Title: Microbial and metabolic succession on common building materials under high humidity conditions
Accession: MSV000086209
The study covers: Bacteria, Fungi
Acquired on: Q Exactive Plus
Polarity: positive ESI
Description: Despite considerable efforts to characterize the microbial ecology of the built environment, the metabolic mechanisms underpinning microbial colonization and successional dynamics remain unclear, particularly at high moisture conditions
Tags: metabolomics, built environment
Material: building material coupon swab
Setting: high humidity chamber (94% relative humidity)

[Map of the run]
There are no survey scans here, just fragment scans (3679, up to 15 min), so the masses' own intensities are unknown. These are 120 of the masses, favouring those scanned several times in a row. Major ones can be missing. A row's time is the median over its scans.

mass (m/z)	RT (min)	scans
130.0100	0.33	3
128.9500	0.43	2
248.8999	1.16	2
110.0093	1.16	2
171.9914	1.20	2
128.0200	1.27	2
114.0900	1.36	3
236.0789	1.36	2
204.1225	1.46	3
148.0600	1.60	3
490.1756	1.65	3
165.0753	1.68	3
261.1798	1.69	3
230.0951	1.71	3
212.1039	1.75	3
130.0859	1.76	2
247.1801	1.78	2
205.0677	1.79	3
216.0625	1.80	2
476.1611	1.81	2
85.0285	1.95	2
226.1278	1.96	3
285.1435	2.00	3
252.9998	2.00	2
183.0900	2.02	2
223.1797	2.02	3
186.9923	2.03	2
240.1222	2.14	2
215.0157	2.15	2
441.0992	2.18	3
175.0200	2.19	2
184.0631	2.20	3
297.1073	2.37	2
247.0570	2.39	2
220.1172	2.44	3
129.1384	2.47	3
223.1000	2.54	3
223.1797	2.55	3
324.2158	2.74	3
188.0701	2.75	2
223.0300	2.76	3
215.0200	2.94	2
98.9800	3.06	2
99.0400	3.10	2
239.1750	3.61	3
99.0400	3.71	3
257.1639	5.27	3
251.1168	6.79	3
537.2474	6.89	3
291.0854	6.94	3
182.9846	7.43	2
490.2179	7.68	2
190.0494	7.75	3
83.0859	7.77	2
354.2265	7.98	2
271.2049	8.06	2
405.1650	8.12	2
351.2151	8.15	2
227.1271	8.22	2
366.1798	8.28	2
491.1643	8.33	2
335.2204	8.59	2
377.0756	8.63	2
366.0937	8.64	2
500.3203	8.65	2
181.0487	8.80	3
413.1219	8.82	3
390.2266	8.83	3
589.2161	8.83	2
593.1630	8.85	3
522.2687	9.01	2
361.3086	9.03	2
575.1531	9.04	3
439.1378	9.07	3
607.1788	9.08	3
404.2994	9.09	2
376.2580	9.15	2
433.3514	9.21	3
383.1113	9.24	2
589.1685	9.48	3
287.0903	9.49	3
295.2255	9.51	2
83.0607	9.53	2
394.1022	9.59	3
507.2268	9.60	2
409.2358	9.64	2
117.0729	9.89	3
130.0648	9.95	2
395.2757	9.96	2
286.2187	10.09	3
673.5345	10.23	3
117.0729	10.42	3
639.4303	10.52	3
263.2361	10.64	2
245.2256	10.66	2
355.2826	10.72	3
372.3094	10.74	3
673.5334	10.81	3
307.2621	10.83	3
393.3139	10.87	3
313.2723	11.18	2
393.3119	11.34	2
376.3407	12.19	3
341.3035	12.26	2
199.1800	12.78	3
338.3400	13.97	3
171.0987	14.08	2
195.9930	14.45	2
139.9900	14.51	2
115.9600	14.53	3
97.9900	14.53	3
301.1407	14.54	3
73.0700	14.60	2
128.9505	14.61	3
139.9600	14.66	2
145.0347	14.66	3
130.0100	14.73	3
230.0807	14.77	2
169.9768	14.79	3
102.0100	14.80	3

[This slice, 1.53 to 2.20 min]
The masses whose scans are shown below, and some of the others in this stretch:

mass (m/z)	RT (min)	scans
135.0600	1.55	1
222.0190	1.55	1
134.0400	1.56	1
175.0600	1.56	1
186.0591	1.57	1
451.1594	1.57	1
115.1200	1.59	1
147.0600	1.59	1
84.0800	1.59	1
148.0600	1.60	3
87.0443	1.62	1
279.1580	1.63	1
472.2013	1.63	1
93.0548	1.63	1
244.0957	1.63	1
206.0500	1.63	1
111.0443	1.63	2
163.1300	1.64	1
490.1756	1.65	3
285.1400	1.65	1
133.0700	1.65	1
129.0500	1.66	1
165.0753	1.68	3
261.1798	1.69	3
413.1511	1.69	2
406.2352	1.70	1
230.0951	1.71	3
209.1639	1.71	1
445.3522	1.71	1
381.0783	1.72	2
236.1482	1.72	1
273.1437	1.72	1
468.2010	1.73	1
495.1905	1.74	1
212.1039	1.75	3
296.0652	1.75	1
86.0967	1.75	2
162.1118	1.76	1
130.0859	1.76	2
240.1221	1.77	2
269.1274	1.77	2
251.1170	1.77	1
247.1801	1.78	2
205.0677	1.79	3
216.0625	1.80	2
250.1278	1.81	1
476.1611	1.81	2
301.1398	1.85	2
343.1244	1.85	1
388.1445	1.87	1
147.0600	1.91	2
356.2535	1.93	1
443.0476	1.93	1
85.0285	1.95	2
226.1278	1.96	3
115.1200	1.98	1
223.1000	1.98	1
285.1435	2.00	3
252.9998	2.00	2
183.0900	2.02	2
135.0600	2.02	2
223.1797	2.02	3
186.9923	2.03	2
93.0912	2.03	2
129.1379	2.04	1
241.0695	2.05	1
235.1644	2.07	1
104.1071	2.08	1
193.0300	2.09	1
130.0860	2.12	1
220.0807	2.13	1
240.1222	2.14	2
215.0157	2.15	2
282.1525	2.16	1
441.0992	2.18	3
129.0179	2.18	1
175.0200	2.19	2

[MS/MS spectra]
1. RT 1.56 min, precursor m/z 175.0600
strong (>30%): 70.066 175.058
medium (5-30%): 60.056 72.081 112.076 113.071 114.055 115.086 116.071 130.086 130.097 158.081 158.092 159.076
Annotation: By mass alone: 114.055 C5H8NO2+, 112.076 C6H10NO+, 70.066 C4H8N+. Commonly read as 70.066 (proline immonium), though other structures fit.

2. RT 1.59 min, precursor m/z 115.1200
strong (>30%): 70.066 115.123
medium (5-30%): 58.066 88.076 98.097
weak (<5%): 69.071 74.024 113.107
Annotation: Likely formula C6H14N2 ([M+H]+, ion C6H15N2+). (p = 0.79).
Fragment ions: 115.123 = C6H15N2+ (precursor); 98.097 = C6H12N+ (NH3 lost); 70.066 = C4H8N+ (C2H7N lost); 69.071 = C5H9+ (CH6N2 lost); 58.066 = C3H8N+ (C3H7N lost)

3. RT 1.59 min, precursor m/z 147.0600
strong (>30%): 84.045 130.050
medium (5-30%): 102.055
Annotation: By mass alone: 84.045 C4H6NO+. Commonly read as 84.045 (glutamate or glutamine fragment), though other structures fit.

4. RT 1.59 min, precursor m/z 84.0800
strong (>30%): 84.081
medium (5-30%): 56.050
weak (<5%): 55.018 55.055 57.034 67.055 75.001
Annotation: Ion formula C5H10N+; adduct and structure open. (p = 1.00).
Fragment ions: 84.081 = C5H10N+ (precursor); 67.055 = C5H7+ (NH3 lost); 56.050 = C3H6N+ (C2H4 lost)
Possible structures (probability): 0.26 Prolinol, OCC1CCCN1 as [M+H-H2O]+; 0.10 piperidin-3-ol, OC1CCCNC1 as [M+H-H2O]+; 0.05 Tetrahydropyridine, C1=CNCCC1 as [M+H]+; 0.59 other

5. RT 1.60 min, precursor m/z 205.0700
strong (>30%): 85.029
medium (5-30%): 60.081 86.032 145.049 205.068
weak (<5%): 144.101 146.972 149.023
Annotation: Tentative composition C8H13O6+. (p = 0.56).
Fragment ions: 145.049 = C6H9O4+ (C2H4O2 lost); 85.029 = C4H5O2+

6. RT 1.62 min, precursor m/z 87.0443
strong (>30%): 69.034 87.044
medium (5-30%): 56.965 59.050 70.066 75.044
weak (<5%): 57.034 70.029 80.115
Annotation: Precursor loses H2O to 69.034, CO to 59.050. By mass alone: 69.034 C4H5O+, 59.050 C3H7O+, 57.034 C3H5O+.

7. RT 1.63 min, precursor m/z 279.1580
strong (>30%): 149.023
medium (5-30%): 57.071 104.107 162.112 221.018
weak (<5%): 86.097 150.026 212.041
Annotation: Likely formula C16H22O4 ([M+H]+, ion C16H23O4+). (p = 0.74). Class: Benzene and substituted derivatives. This scan alone may not settle the call.
Fragment ions: 149.023 = C8H5O3+; 57.071 = C4H9+

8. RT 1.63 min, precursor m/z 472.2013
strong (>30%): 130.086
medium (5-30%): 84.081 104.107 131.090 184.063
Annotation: Tentative composition C18H34NO13+. (p = 0.87).
Fragment ions: 130.086 = C6H12NO2+; 104.107 = C5H14NO+; 84.081 = C5H10N+

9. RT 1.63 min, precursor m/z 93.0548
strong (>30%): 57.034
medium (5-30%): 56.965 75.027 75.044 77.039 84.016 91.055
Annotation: [M+H]+ of C3H8O3; best candidate, uncertain: Glycerol, OCC(O)CO. This scan alone may not settle the call. (p = 0.62).
Fragment ions: 75.044 = C3H7O2+ (H2O lost); 57.034 = C3H5O+ (2 H2O lost)
Possible structures for C3H8O3 [M+H]+ (probability): 0.62 Glycerol, OCC(O)CO; 0.07 propane-1,1,2-triol, CC(O)C(O)O; 0.03 propane-1,2,2-triol, CC(O)(O)CO; 0.28 other

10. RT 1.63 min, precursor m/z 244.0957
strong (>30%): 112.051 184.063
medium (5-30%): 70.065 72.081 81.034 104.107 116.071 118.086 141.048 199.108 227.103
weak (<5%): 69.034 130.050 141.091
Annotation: Tentative composition C14H14NO3+. This spectrum alone may not be enough to confirm it. Much of the strong signal is not assigned to this ion.

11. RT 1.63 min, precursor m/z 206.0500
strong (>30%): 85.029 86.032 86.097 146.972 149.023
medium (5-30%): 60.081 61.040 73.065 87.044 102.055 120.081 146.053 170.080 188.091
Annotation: By mass alone: 102.055 C4H8NO2+, 87.044 C4H7O2+, 86.097 C5H12N+, 85.029 C4H5O2+, 73.065 C4H9O+, 60.081 C3H10N+. Commonly read as 86.097 (leucine or isoleucine immonium), 85.029 (the acylcarnitine marker), though other structures fit.

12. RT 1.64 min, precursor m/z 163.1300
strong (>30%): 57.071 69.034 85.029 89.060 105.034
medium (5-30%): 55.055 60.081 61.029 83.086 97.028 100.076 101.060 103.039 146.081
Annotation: By mass alone: 89.060 C4H9O2+. Commonly read as 89.060 (polyethylene glycol unit), though other structures fit.

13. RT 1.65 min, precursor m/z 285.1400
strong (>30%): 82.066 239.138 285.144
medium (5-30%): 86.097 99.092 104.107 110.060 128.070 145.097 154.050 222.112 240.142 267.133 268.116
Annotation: By mass alone: 145.097 C6H13N2O2+, 110.060 C6H8NO+, 104.107 C5H14NO+, 99.092 C5H11N2+, 86.097 C5H12N+, 82.066 C5H8N+.

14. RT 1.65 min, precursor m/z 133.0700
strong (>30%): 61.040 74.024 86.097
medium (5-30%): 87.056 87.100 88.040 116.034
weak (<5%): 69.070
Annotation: No confident match or formula.

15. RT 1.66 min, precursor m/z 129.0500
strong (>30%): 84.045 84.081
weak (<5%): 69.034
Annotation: No annotation.

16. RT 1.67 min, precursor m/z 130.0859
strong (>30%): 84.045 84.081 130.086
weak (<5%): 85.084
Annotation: [M+H]+ of C6H11NO2; best candidate, uncertain: Pipecolic acid, O=C(O)C1CCCCN1. (p = 0.70). Class: Carboxylic acids and derivatives.
Fragment ions: 130.086 = C6H12NO2+ (precursor); 84.081 = C5H10N+ (CH2O2 lost); 84.045 = C4H6NO+ (C2H6O lost)
Possible structures for C6H11NO2 [M+H]+ (probability): 0.70 Pipecolic acid, O=C(O)C1CCCCN1; 0.30 other

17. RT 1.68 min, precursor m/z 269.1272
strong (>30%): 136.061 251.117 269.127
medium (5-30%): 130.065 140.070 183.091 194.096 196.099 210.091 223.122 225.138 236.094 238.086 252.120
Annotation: Likely formula C16H16N2O2 ([M+H]+, ion C16H17N2O2+). (p = 0.86).
Fragment ions: 269.127 = C16H17N2O2+ (precursor); 251.117 = C16H15N2O+ (H2O lost); 238.086 = C15H12NO2+ (CH5N lost); 236.094 = C15H12N2O+•; 225.138 = C15H17N2+ (CO2 lost); 223.122 = C15H15N2+ (CH2O2 lost); 210.091 = C14H12NO+ (C2H5NO lost); 196.099 = C13H12N2+•; 194.096 = C14H12N+ (C2H5NO2 lost); 183.091 = C12H11N2+ (C4H6O2 lost); 140.070 = C7H10NO2+; 130.065 = C9H8N+
Possible structures for C16H16N2O2 [M+H]+ (probability): 0.48 Rugulovasine B, CNC1Cc2c[nH]c3cccc(c23)C12C=C(C)C(=O)O2; 0.17 CC1=CC2(O)c3cccc4[nH]cc(c34)CC2N(C)C1=O; 0.35 other

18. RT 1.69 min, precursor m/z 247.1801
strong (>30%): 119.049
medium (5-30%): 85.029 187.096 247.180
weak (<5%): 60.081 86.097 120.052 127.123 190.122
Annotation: Tentative composition C15H23N2O+. (p = 0.78).
Fragment ions: 247.180 = C15H23N2O+ (precursor); 119.049 = C8H7O+

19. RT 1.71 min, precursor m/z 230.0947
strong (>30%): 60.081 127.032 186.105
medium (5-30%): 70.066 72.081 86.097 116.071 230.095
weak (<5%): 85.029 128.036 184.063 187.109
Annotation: Putatively Ergothioneine (C9H16N3O2S, [M]+): C[N+](C)(C)C(Cc1c[nH]c(=S)[nH]1)C(=O)O.
Fragment ions: 230.095 = C9H16N3O2S+ (precursor); 186.105 = C8H16N3S+ (CO2 lost); 127.032 = C5H7N2S+; 60.081 = C3H10N+ protonated trimethylamine

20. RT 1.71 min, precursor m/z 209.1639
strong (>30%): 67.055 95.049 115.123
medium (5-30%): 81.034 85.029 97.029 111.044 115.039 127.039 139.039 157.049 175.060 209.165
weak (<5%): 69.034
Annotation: Likely formula C12H20N2O ([M+H]+, ion C12H21N2O+). (p = 0.94).
Fragment ions: 209.165 = C12H21N2O+ (precursor); 115.123 = C6H15N2+ (C6H6O lost); 95.049 = C6H7O+; 81.034 = C5H5O+; 69.034 = C4H5O+; 67.055 = C5H7+
Possible structures for C12H20N2O [M+H]+ (probability): 0.14 1-(2,6-dimethylpiperazin-1-yl)hexa-2,4-dien-1-one, CC=CC=CC(=O)N1C(C)CNCC1C; 0.11 1-[(2R,5S)-2,5-dimethylpiperazin-1-yl]hexa-2,4-dien-1-one, CC=CC=CC(=O)N1CC(C)NCC1C; 0.04 1-(3,5-dimethylpiperazin-1-yl)hexa-2,4-dien-1-one, CC=CC=CC(=O)N1CC(C)NC(C)C1; 0.71 other

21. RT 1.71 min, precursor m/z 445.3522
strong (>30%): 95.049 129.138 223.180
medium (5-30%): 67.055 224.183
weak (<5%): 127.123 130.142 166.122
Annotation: Ion formula C26H45N4O2+; adduct and structure open. (p = 0.98).
Fragment ions: 223.180 = C13H23N2O+; 129.138 = C7H17N2+; 95.049 = C6H7O+; 67.055 = C5H7+

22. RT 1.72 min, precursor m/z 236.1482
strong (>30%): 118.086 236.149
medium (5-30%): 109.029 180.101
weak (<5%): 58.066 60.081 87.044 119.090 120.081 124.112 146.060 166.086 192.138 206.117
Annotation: Likely formula C10H22NO5 ([M]+, ion C10H22NO5+). (p = 0.91).
Fragment ions: 236.149 = C10H22NO5+ (precursor); 166.086 = C9H12NO2+; 124.112 = C8H14N+; 120.081 = C8H10N+; 118.086 = C5H12NO2+; 109.029 = C6H5O2+; 87.044 = C4H7O2+; 60.081 = C3H10N+; 58.066 = C3H8N+
Possible structures for C10H22NO5 [M]+ (probability): 0.20 C[N+](C)(C)CC(=O)OCC(CO)(CO)CO (in silico); 0.80 other

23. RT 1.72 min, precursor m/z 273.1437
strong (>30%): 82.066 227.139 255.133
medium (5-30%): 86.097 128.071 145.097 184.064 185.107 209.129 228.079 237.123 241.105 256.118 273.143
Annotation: Likely formula C12H20N2O5 ([M+H]+, ion C12H21N2O5+). (p = 0.82). Class: Carboxylic acids and derivatives.
Fragment ions: 273.143 = C12H21N2O5+ (precursor); 256.118 = C12H18NO5+ (NH3 lost); 255.133 = C12H19N2O4+ (H2O lost); 237.123 = C12H17N2O3+ (2 H2O lost); 227.139 = C11H19N2O3+ (CH2O2 lost); 209.129 = C11H17N2O2+ (CH2O2 + H2O lost); 145.097 = C6H13N2O2+; 128.071 = C6H10NO2+; 86.097 = C5H12N+; 82.066 = C5H8N+

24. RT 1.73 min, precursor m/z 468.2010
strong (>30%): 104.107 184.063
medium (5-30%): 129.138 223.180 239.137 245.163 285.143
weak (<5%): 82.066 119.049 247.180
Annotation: By mass alone: 129.138 C7H17N2+, 104.107 C5H14NO+. Commonly read as 104.107 (choline), though other structures fit.

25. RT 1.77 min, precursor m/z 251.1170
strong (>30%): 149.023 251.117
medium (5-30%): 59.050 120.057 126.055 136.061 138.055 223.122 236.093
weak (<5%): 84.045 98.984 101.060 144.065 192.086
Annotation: Tentative composition C16H15N2O+. Another ion of the same compound would help confirm this.

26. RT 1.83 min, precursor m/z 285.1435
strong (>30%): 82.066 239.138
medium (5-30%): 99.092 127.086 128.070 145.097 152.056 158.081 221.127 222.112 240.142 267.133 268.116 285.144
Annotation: Likely formula C13H20N2O5 ([M+H]+, ion C13H21N2O5+). (p = 0.76).
Fragment ions: 285.144 = C13H21N2O5+ (precursor); 267.133 = C13H19N2O4+ (H2O lost); 239.138 = C12H19N2O3+ (CH2O2 lost); 222.112 = C12H16NO3+ (CH5NO2 lost); 221.127 = C12H17N2O2+ (CH2O2 + H2O lost); 158.081 = C7H12NO3+; 152.056 = C4H10NO5+; 145.097 = C6H13N2O2+; 128.070 = C6H10NO2+; 127.086 = C6H11N2O+; 99.092 = C5H11N2+; 82.066 = C5H8N+

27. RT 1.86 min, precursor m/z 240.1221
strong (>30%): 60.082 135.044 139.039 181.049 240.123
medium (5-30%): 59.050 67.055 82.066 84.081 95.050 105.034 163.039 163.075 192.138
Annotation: Ion formula C12H18NO4+; adduct and structure open. (p = 1.00).
Fragment ions: 240.123 = C12H18NO4+ (precursor); 181.049 = C9H9O4+ (C3H9N lost); 163.075 = C10H11O2+ (C2H7NO2 lost); 163.039 = C9H7O3+; 139.039 = C7H7O3+; 135.044 = C8H7O2+; 105.034 = C7H5O+; 95.050 = C6H7O+; 84.081 = C5H10N+; 82.066 = C5H8N+; 67.055 = C5H7+; 60.082 = C3H10N+; 59.050 = C3H7O+
Possible structures for C12H17NO4 [M]+ (probability): 0.40 3-(3,4-dihydroxyphenyl)-2-(trimethylazaniumyl)propanoate, C[N+](C)(C)C(Cc1ccc(O)c(O)c1)C(=O)[O-]; 0.60 other

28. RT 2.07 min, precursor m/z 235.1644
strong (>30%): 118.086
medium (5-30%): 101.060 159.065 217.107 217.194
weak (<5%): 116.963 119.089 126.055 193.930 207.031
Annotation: Ion formula C10H23N2O4+; adduct and structure open. (p = 0.95).
Fragment ions: 126.055 = C6H8NO2+; 118.086 = C5H12NO2+; 101.060 = C5H9O2+

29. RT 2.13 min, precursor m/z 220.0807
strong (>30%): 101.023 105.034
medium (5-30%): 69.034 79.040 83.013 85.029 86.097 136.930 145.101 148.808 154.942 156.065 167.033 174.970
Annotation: Tentative composition C8H14NO6+. (p = 0.79).
Fragment ions: 167.033 = C8H7O4+ (2 H2O + NH3 lost); 156.065 = C7H10NO3+ (CH2O2 + H2O lost); 105.034 = C7H5O+; 101.023 = C4H5O3+; 86.097 = C5H12N+; 85.029 = C4H5O2+; 83.013 = C4H3O2+; 79.040 = C2H7O3+; 69.034 = C4H5O+

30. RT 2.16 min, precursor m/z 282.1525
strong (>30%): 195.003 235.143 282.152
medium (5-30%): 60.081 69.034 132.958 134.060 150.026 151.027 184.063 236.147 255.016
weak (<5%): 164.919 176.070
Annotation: By mass alone: 69.034 C4H5O+, 60.081 C3H10N+.

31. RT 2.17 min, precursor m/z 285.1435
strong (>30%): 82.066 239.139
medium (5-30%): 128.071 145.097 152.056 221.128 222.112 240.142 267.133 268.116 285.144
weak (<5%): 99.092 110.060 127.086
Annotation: Likely formula C13H20N2O5 ([M+H]+, ion C13H21N2O5+). (p = 0.76). Class: Carboxylic acids and derivatives.
Fragment ions: 285.144 = C13H21N2O5+ (precursor); 267.133 = C13H19N2O4+ (H2O lost); 239.139 = C12H19N2O3+ (CH2O2 lost); 222.112 = C12H16NO3+ (CH5NO2 lost); 221.128 = C12H17N2O2+ (CH2O2 + H2O lost); 145.097 = C6H13N2O2+; 128.071 = C6H10NO2+; 127.086 = C6H11N2O+; 110.060 = C6H8NO+; 99.092 = C5H11N2+; 82.066 = C5H8N+

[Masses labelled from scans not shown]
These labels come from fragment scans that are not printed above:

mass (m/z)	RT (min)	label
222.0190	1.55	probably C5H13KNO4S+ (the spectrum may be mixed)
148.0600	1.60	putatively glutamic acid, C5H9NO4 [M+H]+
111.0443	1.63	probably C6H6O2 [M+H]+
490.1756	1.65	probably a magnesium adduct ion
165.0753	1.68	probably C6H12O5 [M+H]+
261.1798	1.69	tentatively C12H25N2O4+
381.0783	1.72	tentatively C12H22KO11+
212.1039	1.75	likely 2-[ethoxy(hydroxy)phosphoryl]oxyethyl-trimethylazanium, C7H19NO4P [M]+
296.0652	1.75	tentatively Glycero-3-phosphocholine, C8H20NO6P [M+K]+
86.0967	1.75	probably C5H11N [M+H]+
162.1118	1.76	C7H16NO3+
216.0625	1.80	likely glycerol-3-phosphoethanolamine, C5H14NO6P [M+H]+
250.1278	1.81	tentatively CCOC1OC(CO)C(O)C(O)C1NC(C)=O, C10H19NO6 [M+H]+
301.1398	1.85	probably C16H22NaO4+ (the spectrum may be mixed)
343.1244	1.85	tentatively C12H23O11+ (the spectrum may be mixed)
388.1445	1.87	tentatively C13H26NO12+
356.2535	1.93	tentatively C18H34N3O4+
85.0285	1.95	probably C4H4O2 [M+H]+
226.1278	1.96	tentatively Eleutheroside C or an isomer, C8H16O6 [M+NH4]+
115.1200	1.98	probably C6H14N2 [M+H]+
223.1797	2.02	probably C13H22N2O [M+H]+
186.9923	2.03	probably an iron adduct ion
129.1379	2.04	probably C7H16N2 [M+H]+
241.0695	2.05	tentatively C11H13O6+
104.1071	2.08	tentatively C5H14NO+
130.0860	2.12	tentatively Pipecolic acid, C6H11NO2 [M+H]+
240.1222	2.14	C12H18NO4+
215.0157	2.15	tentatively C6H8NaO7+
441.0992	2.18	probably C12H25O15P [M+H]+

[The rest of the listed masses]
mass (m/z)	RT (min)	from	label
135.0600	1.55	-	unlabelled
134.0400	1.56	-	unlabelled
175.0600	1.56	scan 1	unlabelled
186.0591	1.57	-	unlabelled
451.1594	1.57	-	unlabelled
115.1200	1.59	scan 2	probably C6H14N2 [M+H]+
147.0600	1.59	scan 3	unlabelled
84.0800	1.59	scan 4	C5H10N+
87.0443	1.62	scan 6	unlabelled
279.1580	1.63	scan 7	probably C16H22O4 [M+H]+
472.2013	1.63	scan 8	tentatively C18H34NO13+
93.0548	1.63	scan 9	tentatively Glycerol, C3H8O3 [M+H]+
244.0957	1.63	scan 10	tentatively C14H14NO3+ (the spectrum may be mixed)
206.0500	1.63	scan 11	unlabelled
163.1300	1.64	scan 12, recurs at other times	unlabelled (perhaps background, or a peak's tail)
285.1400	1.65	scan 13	unlabelled
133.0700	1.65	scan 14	unlabelled
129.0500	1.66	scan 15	unlabelled
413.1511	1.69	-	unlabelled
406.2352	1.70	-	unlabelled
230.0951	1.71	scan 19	putatively Ergothioneine, C9H16N3O2S [M]+
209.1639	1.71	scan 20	probably C12H20N2O [M+H]+
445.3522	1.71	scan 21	C26H45N4O2+
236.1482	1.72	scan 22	probably C10H22NO5 [M]+
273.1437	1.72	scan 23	probably C12H20N2O5 [M+H]+
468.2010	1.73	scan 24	unlabelled
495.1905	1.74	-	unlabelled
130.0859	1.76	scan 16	tentatively Pipecolic acid, C6H11NO2 [M+H]+
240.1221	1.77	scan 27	C12H18NO4+
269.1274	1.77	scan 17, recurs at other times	probably C16H16N2O2 [M+H]+ (perhaps background, or a peak's tail)
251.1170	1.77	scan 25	tentatively C16H15N2O+
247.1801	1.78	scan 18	tentatively C15H23N2O+
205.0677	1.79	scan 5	tentatively C8H13O6+
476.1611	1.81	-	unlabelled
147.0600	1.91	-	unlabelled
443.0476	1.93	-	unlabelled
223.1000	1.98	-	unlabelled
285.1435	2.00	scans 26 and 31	probably C13H20N2O5 [M+H]+
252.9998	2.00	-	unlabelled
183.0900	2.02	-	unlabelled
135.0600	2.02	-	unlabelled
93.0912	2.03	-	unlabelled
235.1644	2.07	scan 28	C10H23N2O4+
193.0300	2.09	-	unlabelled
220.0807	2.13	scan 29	tentatively C8H14NO6+
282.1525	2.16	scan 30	unlabelled
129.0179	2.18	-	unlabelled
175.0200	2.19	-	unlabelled